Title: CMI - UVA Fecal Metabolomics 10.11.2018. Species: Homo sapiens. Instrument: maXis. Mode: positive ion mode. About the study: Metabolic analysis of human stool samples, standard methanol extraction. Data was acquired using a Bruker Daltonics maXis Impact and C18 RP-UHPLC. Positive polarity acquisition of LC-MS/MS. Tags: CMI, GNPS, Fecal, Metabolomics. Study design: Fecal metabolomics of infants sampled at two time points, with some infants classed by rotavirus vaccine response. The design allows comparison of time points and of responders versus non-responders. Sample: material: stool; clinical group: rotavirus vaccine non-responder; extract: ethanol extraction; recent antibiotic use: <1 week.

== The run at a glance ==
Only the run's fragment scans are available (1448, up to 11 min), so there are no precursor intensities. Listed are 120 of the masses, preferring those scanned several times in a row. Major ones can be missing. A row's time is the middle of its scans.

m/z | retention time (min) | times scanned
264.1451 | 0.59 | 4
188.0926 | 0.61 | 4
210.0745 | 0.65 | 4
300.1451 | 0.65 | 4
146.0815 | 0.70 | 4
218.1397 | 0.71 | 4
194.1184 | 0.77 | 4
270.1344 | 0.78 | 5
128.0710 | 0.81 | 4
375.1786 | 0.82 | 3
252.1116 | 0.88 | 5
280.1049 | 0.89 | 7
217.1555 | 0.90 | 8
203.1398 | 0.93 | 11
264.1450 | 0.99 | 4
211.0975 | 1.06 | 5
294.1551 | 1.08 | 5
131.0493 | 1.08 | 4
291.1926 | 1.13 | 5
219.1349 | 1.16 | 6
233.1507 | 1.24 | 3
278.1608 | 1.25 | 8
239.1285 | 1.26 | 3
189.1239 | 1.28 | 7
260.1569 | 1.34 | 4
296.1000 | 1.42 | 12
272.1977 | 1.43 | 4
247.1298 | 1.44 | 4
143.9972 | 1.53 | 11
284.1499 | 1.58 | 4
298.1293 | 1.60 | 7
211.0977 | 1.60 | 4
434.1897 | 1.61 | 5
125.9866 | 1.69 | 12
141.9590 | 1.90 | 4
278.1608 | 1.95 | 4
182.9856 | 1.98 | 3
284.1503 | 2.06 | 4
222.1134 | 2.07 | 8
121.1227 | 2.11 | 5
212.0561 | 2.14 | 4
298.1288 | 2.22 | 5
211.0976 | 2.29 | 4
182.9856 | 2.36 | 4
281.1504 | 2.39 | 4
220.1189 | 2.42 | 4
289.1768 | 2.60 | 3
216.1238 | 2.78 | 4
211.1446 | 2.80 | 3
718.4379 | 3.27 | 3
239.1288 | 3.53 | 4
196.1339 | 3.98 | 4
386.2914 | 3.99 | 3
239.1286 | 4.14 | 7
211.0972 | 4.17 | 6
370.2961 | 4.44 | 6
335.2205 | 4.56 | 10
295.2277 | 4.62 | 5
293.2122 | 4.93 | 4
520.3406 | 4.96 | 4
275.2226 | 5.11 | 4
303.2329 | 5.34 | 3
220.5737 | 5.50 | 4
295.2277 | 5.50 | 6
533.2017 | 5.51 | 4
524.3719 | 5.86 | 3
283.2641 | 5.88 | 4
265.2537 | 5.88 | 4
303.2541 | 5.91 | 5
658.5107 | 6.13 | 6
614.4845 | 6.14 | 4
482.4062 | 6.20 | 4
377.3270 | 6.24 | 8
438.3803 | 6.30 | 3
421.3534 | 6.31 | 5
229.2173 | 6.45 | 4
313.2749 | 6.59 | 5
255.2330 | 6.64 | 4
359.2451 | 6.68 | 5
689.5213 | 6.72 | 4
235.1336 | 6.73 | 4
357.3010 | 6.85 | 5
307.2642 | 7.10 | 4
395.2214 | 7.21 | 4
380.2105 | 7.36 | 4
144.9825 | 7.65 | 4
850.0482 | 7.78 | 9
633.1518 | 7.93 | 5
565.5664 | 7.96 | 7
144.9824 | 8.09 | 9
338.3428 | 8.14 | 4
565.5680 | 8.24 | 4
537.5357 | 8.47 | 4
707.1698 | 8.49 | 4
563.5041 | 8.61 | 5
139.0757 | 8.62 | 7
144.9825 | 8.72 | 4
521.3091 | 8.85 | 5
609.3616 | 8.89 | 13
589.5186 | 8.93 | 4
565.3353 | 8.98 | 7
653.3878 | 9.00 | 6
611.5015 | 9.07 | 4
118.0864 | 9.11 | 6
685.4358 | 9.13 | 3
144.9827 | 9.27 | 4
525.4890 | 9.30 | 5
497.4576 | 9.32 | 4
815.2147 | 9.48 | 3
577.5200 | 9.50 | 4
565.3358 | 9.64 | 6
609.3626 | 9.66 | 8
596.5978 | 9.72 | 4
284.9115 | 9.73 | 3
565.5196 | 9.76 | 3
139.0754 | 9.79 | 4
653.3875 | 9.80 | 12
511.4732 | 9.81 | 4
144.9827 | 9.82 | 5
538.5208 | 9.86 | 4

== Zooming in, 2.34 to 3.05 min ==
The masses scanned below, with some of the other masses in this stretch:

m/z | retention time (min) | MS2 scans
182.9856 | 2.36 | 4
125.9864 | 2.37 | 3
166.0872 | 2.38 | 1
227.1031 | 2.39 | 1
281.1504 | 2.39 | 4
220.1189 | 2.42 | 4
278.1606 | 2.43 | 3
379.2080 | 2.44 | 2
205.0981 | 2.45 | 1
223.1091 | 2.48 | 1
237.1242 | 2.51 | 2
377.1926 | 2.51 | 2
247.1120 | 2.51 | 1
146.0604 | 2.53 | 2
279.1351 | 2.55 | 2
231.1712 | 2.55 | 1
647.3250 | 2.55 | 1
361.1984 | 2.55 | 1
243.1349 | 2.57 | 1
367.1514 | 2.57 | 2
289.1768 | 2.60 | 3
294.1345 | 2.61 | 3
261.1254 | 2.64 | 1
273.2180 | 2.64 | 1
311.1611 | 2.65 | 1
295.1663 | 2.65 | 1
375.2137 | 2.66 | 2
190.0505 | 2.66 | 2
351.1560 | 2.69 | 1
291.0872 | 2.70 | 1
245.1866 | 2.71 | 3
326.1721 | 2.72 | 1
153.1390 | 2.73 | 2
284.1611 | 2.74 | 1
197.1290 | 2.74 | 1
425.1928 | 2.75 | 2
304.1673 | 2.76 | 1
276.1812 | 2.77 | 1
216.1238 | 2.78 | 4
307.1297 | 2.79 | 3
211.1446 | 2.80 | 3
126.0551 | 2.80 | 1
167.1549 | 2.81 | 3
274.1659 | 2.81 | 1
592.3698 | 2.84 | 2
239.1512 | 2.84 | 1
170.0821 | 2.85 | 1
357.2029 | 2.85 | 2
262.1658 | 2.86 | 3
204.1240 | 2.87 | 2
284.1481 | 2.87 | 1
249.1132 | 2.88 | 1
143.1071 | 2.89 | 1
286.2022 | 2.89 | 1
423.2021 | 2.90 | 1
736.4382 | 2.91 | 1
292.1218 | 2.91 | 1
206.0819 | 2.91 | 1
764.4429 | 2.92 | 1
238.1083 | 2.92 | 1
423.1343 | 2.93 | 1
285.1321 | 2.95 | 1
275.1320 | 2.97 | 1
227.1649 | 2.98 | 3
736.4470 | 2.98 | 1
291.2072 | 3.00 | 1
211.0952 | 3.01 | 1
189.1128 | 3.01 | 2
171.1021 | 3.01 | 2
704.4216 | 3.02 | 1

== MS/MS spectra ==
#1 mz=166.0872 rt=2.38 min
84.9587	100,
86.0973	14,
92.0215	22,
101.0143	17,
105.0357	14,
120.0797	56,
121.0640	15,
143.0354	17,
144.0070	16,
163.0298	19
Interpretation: Best ion formula, uncertain: C9H12NO2+. A better scan would help confirm this. Much of the strong signal is not assigned to this ion.

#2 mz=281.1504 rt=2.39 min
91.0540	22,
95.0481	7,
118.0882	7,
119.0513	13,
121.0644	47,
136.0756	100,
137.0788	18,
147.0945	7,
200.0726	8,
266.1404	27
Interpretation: Likely formula C14H20N2O4 ([M+H]+, ion C14H21N2O4+). Confidence 0.95. Class: Carboxylic acids and derivatives.
Annotated peaks:
- 136.0756: C8H10NO+
- 121.0644: C8H9O+
- 91.0540: C7H7+

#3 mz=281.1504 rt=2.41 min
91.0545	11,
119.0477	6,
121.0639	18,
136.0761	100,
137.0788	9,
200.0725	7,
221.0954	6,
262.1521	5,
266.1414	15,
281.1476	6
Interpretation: Likely formula C14H20N2O4 ([M+H]+, ion C14H21N2O4+). Confidence 0.98. Class: Carboxylic acids and derivatives.
Chance of each structure for C14H20N2O4 [M+H]+:
- Tyrosyl-Valine, CC(C)C(NC(=O)C(N)Cc1ccc(O)cc1)C(=O)O: 0.15
- CCCC(NC(=O)C(N)Cc1ccc(O)cc1)C(=O)O (in silico): 0.03
- none of these: 0.82
Annotated peaks:
- 281.1476: C14H21N2O4+ (precursor)
- 136.0761: C8H10NO+
- 91.0545: C7H7+

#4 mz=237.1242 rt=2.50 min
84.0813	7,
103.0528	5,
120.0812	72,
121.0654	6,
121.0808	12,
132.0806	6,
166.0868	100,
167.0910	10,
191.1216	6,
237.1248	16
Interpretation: Likely formula C12H16N2O3 ([M+H]+, ion C12H17N2O3+). Confidence 0.93. Class: Carboxylic acids and derivatives.
Chance of each structure for C12H16N2O3 [M+H]+:
- Ala-phe, CC(N)C(=O)NC(Cc1ccccc1)C(=O)O: 0.29
- none of these: 0.71
Annotated peaks:
- 237.1248: C12H17N2O3+ (precursor)
- 166.0868: C9H12NO2+
- 132.0806: C9H10N+
- 121.0654: C8H9O+
- 120.0812: C8H10N+
- 84.0813: C5H10N+

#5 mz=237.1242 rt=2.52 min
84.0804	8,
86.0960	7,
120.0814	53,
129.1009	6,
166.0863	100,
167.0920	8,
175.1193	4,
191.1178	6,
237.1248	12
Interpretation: Likely formula C12H16N2O3 ([M+H]+, ion C12H17N2O3+). Confidence 0.95. Class: Carboxylic acids and derivatives.
Chance of each structure for C12H16N2O3 [M+H]+:
- Ala-phe, CC(N)C(=O)NC(Cc1ccccc1)C(=O)O: 0.29
- none of these: 0.71
Annotated peaks:
- 237.1248: C12H17N2O3+ (precursor)
- 191.1178: C11H15N2O+
- 166.0863: C9H12NO2+
- 120.0814: C8H10N+
- 86.0960: C5H12N+
- 84.0804: C5H10N+

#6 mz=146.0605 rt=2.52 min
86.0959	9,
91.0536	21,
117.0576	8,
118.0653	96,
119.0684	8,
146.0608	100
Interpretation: The ion is C9H8NO+. Confidence 1.00.
Annotated peaks:
- 146.0608: C9H8NO+ (precursor)
- 118.0653: C8H8N+
- 91.0536: C7H7+

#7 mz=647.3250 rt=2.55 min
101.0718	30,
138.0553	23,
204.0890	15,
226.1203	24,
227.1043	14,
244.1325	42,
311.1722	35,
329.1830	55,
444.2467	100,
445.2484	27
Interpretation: Fragments with one fitting formula: 138.0553 C7H8NO2+, 101.0718 C4H9N2O+.

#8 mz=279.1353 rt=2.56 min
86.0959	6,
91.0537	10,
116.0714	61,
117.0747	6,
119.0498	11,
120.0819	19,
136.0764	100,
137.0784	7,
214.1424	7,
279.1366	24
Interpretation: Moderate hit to tyrosyl-proline, C(c1ccc(O)cc1)C(N)C(=O)N1CCCC1C(=O)O; C14H18N2O4 as [M+H]+. The formula is firmer than the structure. Compound class: Organic acids and derivatives > Carboxylic acids and derivatives.
Annotated peaks:
- 279.1366: C14H19N2O4+ (precursor)
- 136.0764: C8H10NO+
- 120.0819: C8H10N+
- 119.0498: C8H7O+
- 116.0714: C5H10NO2+
- 91.0537: C7H7+
- 86.0959: C5H12N+

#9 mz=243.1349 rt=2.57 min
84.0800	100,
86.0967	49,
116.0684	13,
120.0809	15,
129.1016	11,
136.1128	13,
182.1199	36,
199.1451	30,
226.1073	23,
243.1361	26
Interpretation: The ion is C11H19N2O4+. Confidence 0.92. Class: Carboxylic acids and derivatives.
Annotated peaks:
- 243.1361: C11H19N2O4+ (precursor)
- 226.1073: C11H16NO4+
- 199.1451: C10H19N2O2+
- 136.1128: C9H14N+
- 129.1016: C6H13N2O+
- 120.0809: C8H10N+
- 86.0967: C5H12N+
- 84.0800: C5H10N+

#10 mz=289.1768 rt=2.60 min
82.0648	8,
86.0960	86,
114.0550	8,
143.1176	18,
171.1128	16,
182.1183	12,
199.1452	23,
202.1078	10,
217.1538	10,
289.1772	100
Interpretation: Best ion formula, uncertain: C13H25N2O5+. Confidence 0.80. Class: Carboxylic acids and derivatives.
Annotated peaks:
- 289.1772: C13H25N2O5+ (precursor)
- 202.1078: C9H16NO4+
- 199.1452: C10H19N2O2+
- 182.1183: C10H16NO2+
- 171.1128: C8H15N2O2+
- 143.1176: C7H15N2O+
- 114.0550: C5H8NO2+
- 86.0960: C5H12N+
- 82.0648: C5H8N+

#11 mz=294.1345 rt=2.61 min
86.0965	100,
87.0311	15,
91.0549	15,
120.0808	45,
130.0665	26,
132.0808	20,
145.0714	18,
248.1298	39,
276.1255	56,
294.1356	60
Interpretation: The ion is C15H20NO5+. Confidence 0.99. Class: Carboxylic acids and derivatives.
Annotated peaks:
- 294.1356: C15H20NO5+ (precursor)
- 132.0808: C9H10N+
- 120.0808: C8H10N+
- 91.0549: C7H7+
- 86.0965: C5H12N+

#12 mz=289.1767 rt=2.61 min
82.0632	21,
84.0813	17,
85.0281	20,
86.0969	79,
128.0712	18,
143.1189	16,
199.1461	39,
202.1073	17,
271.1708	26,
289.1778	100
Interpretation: Likely formula C13H24N2O5 ([M+H]+, ion C13H25N2O5+). Confidence 0.70.
Annotated peaks:
- 289.1778: C13H25N2O5+ (precursor)
- 202.1073: C9H16NO4+
- 143.1189: C7H15N2O+
- 128.0712: C6H10NO2+
- 86.0969: C5H12N+
- 85.0281: C4H5O2+
- 84.0813: C5H10N+

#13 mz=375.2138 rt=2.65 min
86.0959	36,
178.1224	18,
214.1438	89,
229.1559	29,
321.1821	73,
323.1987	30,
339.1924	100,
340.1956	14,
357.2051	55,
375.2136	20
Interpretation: The ion is C17H31N2O7+. May be an in-source fragment. Confidence 0.96.
Annotated peaks:
- 375.2136: C17H31N2O7+ (precursor)
- 339.1924: C17H27N2O5+
- 321.1821: C17H25N2O4+
- 229.1559: C11H21N2O3+
- 214.1438: C11H20NO3+
- 178.1224: C11H16NO+
- 86.0959: C5H12N+

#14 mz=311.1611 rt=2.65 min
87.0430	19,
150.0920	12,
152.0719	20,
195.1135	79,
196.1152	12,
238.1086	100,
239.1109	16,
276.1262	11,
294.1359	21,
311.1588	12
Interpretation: Best ion formula, uncertain: C15H23N2O5+. Another ion of the same compound would help confirm this. Confidence 0.81.
Annotated peaks:
- 311.1588: C15H23N2O5+ (precursor)
- 238.1086: C12H16NO4+
- 195.1135: C10H15N2O2+
- 150.0920: C9H12NO+

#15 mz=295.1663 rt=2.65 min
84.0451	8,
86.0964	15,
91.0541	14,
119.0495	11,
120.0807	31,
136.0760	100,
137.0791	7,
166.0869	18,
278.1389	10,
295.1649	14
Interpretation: C15H22N2O4, [M+H]+: H-Tyr-Leu-OH or an isomer (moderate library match). CC(C)CC(NC(=O)C(N)Cc1ccc(O)cc1)C(=O)O. Belongs to Organic acids and derivatives > Carboxylic acids and derivatives.
Annotated peaks:
- 295.1649: C15H23N2O4+ (precursor)
- 278.1389: C15H20NO4+
- 166.0869: C9H12NO2+
- 136.0760: C8H10NO+
- 120.0807: C8H10N+
- 119.0495: C8H7O+
- 91.0541: C7H7+
- 86.0964: C5H12N+
- 84.0451: C4H6NO+

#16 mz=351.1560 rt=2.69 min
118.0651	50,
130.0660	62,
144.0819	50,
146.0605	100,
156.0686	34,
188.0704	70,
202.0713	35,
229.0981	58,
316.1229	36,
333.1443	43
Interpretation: Likely formula C17H22N2O6 ([M+H]+, ion C17H23N2O6+). Confidence 0.94.
Annotated peaks:
- 333.1443: C17H21N2O5+
- 229.0981: C13H13N2O2+
- 202.0713: C8H12NO5+
- 188.0704: C11H10NO2+
- 156.0686: C10H8N2+•
- 146.0605: C9H8NO+
- 144.0819: C10H10N+
- 130.0660: C9H8N+
- 118.0651: C8H8N+

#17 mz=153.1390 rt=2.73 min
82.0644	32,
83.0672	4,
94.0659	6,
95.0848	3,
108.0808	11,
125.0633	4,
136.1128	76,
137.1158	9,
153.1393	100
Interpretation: The ion is C9H17N2+. A better scan would help confirm this. Confidence 0.95.
Annotated peaks:
- 153.1393: C9H17N2+ (precursor)
- 136.1128: C9H14N+
- 108.0808: C7H10N+
- 95.0848: C7H11+
- 94.0659: C6H8N+
- 82.0644: C5H8N+

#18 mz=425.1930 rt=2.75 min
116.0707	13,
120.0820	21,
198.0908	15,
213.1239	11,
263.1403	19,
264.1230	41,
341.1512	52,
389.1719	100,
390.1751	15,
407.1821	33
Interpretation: Likely formula C20H28N2O8 ([M+H]+, ion C20H29N2O8+). Confidence 0.97. Class: Carboxylic acids and derivatives.
Chance of each structure for C20H28N2O8 [M+H]+:
- O=C(CNC(Cc1ccccc1)C(=O)N1CCCC1C(=O)O)C(O)C(O)C(O)CO (in silico): 0.11
- O=C(O)C1CCCN1C(=O)C(Cc1ccccc1)NCC1(O)OC(CO)C(O)C1O (in silico): 0.04
- none of these: 0.85
Annotated peaks:
- 407.1821: C20H27N2O7+
- 389.1719: C20H25N2O6+
- 341.1512: C19H21N2O4+
- 264.1230: C14H18NO4+
- 263.1403: C14H19N2O3+
- 213.1239: C10H17N2O3+
- 198.0908: C13H12NO+
- 116.0707: C5H10NO2+

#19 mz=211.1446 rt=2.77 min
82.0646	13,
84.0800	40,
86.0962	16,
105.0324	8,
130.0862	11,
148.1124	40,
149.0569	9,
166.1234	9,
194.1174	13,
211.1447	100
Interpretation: The ion is C11H19N2O2+. Confidence 0.99.
Annotated peaks:
- 211.1447: C11H19N2O2+ (precursor)
- 194.1174: C11H16NO2+
- 166.1234: C10H16NO+
- 148.1124: C10H14N+
- 130.0862: C6H12NO2+
- 86.0962: C5H12N+
- 84.0800: C5H10N+
- 82.0646: C5H8N+

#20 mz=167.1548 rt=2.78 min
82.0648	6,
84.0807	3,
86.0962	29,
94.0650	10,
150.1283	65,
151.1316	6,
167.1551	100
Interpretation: The ion is C10H19N2+. Confidence 1.00.
Annotated peaks:
- 167.1551: C10H19N2+ (precursor)
- 150.1283: C10H16N+
- 94.0650: C6H8N+
- 86.0962: C5H12N+
- 84.0807: C5H10N+
- 82.0648: C5H8N+

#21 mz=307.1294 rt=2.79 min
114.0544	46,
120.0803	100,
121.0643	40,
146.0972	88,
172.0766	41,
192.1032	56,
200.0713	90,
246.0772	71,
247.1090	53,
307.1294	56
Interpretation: Likely formula C15H18N2O5 ([M+H]+, ion C15H19N2O5+). Confidence 0.82. Class: Carboxylic acids and derivatives.
Annotated peaks:
- 307.1294: C15H19N2O5+ (precursor)
- 247.1090: C13H15N2O3+
- 246.0772: C13H12NO4+
- 200.0713: C12H10NO2+
- 172.0766: C11H10NO+
- 146.0972: C10H12N+
- 121.0643: C8H9O+
- 120.0803: C8H10N+
- 114.0544: C5H8NO2+

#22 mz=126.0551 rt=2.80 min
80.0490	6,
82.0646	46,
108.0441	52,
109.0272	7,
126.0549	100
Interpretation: Likely formula C6H7NO2 ([M+H]+, ion C6H8NO2+). Confidence 0.99.
Chance of each structure for C6H7NO2 [M+H]+:
- 1,4-dihydropyridine-3-carboxylic acid, O=C(O)C1=CNC=CC1: 0.08
- 3-methyl-1H-pyrrole-2-carboxylic Acid, Cc1cc[nH]c1C(=O)O: 0.05
- none of these: 0.87
Annotated peaks:
- 126.0549: C6H8NO2+ (precursor)
- 108.0441: C6H6NO+
- 82.0646: C5H8N+
- 80.0490: C5H6N+

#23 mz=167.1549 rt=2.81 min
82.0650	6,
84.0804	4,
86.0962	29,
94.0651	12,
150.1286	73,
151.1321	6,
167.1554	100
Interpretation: The ion is C10H19N2+. Confidence 1.00.
Annotated peaks:
- 167.1554: C10H19N2+ (precursor)
- 150.1286: C10H16N+
- 94.0651: C6H8N+
- 86.0962: C5H12N+
- 84.0804: C5H10N+
- 82.0650: C5H8N+

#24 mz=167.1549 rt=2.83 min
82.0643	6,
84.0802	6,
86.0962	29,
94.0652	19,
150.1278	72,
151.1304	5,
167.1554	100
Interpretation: The ion is C10H19N2+. Confidence 1.00.
Annotated peaks:
- 167.1554: C10H19N2+ (precursor)
- 150.1278: C10H16N+
- 94.0652: C6H8N+
- 86.0962: C5H12N+
- 84.0802: C5H10N+
- 82.0643: C5H8N+

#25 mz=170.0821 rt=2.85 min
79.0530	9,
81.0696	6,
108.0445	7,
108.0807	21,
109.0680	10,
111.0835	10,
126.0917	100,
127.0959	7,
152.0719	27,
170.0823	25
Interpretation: Likely formula C8H11NO3 ([M+H]+, ion C8H12NO3+). Confidence 0.79.
Annotated peaks:
- 170.0823: C8H12NO3+ (precursor)
- 126.0917: C7H12NO+
- 108.0807: C7H10N+
- 108.0445: C6H6NO+
- 81.0696: C6H9+

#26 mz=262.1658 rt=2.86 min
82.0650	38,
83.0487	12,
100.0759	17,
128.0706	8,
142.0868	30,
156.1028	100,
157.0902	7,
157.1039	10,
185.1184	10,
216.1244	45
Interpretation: Likely formula C12H23NO5 ([M+H]+, ion C12H24NO5+). Confidence 1.00. Class: Carboxylic acids and derivatives.
Annotated peaks:
- 185.1184: C10H17O3+
- 156.1028: C8H14NO2+
- 142.0868: C7H12NO2+
- 128.0706: C6H10NO2+
- 100.0759: C5H10NO+
- 83.0487: C5H7O+
- 82.0650: C5H8N+

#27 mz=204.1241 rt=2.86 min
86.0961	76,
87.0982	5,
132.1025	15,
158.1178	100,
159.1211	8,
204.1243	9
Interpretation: The ion is C9H18NO4+. Confidence 1.00. Class: Carboxylic acids and derivatives.
Annotated peaks:
- 204.1243: C9H18NO4+ (precursor)
- 158.1178: C8H16NO2+
- 132.1025: C6H14NO2+
- 86.0961: C5H12N+

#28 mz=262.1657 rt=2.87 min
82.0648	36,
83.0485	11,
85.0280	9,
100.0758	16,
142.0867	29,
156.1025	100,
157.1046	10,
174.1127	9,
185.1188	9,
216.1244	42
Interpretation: Likely formula C12H23NO5 ([M+H]+, ion C12H24NO5+). Confidence 0.99. Class: Carboxylic acids and derivatives.
Annotated peaks:
- 174.1127: C8H16NO3+
- 156.1025: C8H14NO2+
- 142.0867: C7H12NO2+
- 100.0758: C5H10NO+
- 85.0280: C4H5O2+
- 83.0485: C5H7O+
- 82.0648: C5H8N+

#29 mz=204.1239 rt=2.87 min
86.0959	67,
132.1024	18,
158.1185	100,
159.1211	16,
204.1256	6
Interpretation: The ion is C9H18NO4+. Confidence 1.00. Class: Carboxylic acids and derivatives.
Annotated peaks:
- 204.1256: C9H18NO4+ (precursor)
- 158.1185: C8H16NO2+
- 132.1024: C6H14NO2+
- 86.0959: C5H12N+

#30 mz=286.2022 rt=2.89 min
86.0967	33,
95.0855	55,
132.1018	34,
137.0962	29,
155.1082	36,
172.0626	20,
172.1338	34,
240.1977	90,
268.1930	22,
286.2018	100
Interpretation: The ion is C15H28NO4+.

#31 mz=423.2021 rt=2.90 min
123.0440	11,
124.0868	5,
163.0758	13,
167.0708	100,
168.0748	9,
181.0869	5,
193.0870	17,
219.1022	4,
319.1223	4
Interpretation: Likely formula C22H30O8 ([M+H]+, ion C22H31O8+). Confidence 0.98.
Chance of each structure for C22H30O8 [M+H]+:
- 5,5'-Dimethoxysecoisolariciresinol, COc1cc(CC(CO)C(CO)Cc2cc(OC)c(O)c(OC)c2)cc(OC)c1O: 0.44
- COc1cc(CC(O)C(O)CC(O)CCc2cc(OC)c(O)c(OC)c2)ccc1O: 0.07
- none of these: 0.49
Annotated peaks:
- 219.1022: C13H15O3+
- 193.0870: C11H13O3+
- 181.0869: C10H13O3+
- 167.0708: C9H11O3+
- 163.0758: C10H11O2+
- 123.0440: C7H7O2+

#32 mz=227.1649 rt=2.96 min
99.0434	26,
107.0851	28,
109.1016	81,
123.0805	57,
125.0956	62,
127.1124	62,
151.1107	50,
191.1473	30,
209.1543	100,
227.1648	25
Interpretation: The ion is C13H23O3+. Confidence 1.00.
Annotated peaks:
- 227.1648: C13H23O3+ (precursor)
- 209.1543: C13H21O2+
- 127.1124: C8H15O+
- 125.0956: C8H13O+
- 123.0805: C8H11O+
- 109.1016: C8H13+
- 107.0851: C8H11+
- 99.0434: C5H7O2+

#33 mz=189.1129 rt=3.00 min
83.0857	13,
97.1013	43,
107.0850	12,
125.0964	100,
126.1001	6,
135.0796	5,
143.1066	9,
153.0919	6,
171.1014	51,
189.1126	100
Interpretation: C9H16O4, seen as [M+H]+. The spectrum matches Azelaic acid, O=C(O)CCCCCCCC(=O)O (MSI level 2). Shorthand FA 9:1;O2. Compound class: Lipids and lipid-like molecules > Fatty Acyls.
Annotated peaks:
- 189.1126: C9H17O4+ (precursor)
- 171.1014: C9H15O3+
- 153.0919: C9H13O2+
- 143.1066: C8H15O2+
- 125.0964: C8H13O+
- 107.0850: C8H11+
- 97.1013: C7H13+
- 83.0857: C6H11+

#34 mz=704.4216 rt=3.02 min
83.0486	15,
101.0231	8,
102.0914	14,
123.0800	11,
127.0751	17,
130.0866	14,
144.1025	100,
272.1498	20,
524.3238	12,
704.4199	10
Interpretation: Likely formula C35H61NO13 ([M+H]+, ion C35H62NO13+). Confidence 0.94.
Annotated peaks:
- 704.4199: C35H62NO13+ (precursor)
- 524.3238: C28H46NO8+
- 272.1498: C13H22NO5+
- 144.1025: C7H14NO2+
- 130.0866: C6H12NO2+
- 127.0751: C7H11O2+
- 123.0800: C8H11O+
- 102.0914: C5H12NO+
- 101.0231: C4H5O3+
- 83.0486: C5H7O+

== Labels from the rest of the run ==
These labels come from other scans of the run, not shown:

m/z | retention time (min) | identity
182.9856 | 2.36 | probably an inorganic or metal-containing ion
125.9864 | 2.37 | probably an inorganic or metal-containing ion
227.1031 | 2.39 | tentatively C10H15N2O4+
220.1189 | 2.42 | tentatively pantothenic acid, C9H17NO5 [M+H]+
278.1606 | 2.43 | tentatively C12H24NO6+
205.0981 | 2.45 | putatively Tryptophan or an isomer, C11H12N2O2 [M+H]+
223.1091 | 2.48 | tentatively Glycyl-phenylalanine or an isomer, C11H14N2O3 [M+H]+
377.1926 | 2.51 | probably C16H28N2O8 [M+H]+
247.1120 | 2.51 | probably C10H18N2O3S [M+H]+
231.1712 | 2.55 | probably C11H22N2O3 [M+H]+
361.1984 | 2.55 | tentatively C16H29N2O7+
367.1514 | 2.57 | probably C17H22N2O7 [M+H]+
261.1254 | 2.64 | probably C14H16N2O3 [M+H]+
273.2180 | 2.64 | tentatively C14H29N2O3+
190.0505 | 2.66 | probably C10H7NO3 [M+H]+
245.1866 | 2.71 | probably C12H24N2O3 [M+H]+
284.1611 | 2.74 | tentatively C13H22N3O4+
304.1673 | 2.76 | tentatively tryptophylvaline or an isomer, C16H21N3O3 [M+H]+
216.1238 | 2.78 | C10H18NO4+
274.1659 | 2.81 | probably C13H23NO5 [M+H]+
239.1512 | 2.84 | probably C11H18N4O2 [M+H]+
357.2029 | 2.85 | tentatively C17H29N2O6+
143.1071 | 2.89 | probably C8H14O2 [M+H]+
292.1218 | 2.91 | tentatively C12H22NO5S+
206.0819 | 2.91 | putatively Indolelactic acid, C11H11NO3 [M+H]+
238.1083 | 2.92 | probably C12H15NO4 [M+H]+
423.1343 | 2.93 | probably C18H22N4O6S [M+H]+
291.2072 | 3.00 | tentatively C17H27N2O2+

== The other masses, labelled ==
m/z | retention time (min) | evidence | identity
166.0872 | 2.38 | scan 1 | tentatively C9H12NO2+ (the spectrum may be mixed)
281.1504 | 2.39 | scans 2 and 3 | probably C14H20N2O4 [M+H]+
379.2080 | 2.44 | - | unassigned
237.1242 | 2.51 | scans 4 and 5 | probably C12H16N2O3 [M+H]+
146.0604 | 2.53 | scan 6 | C9H8NO+
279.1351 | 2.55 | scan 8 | tentatively tyrosyl-proline or an isomer, C14H18N2O4 [M+H]+
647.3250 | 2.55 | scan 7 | unassigned
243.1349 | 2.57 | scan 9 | C11H19N2O4+
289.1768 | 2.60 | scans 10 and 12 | probably C13H24N2O5 [M+H]+
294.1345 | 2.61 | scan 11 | C15H20NO5+
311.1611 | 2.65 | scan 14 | tentatively C15H23N2O5+
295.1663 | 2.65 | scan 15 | tentatively H-Tyr-Leu-OH or an isomer, C15H22N2O4 [M+H]+
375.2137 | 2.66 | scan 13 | C17H31N2O7+
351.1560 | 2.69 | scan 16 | probably C17H22N2O6 [M+H]+
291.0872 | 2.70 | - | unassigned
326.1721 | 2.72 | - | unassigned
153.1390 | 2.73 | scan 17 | probably C9H17N2+
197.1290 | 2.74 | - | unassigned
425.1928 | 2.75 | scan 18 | probably C20H28N2O8 [M+H]+
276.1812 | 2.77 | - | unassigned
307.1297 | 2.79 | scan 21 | probably C15H18N2O5 [M+H]+
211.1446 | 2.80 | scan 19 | C11H19N2O2+
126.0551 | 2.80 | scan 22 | probably C6H7NO2 [M+H]+
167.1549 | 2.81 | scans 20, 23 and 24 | C10H19N2+
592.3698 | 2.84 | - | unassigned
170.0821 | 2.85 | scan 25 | probably C8H11NO3 [M+H]+
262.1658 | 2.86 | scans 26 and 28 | probably C12H23NO5 [M+H]+
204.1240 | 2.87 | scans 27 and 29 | C9H18NO4+
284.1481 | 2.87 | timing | probably [M+Na]+ of the molecule that gives 262.1658 (C12H23NO5)
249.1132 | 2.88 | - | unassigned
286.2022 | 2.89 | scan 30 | probably C15H28NO4+
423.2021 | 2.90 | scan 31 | probably C22H30O8 [M+H]+
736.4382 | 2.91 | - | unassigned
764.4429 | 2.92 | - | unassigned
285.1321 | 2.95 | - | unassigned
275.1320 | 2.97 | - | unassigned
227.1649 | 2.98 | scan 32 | C13H23O3+
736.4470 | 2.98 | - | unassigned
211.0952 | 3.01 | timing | probably [M+Na]+ of the molecule that gives 189.1128 (putatively Azelaic acid)
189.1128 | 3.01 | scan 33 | putatively Azelaic acid, C9H16O4 [M+H]+
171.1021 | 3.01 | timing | probably [M+H-H2O]+ of the molecule that gives 189.1128 (putatively Azelaic acid)
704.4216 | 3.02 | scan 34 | probably C35H61NO13 [M+H]+

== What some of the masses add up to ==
- At 2.86 min, 2 masses probably come from one molecule, C12H23NO5: 262.1658 [M+H]+ and 284.1481 [M+Na]+.
- At 3.01 min, 3 masses probably come from one molecule, putatively Azelaic acid (C9H16O4): 189.1128 [M+H]+, 211.0952 [M+Na]+ and 171.1021 [M+H-H2O]+.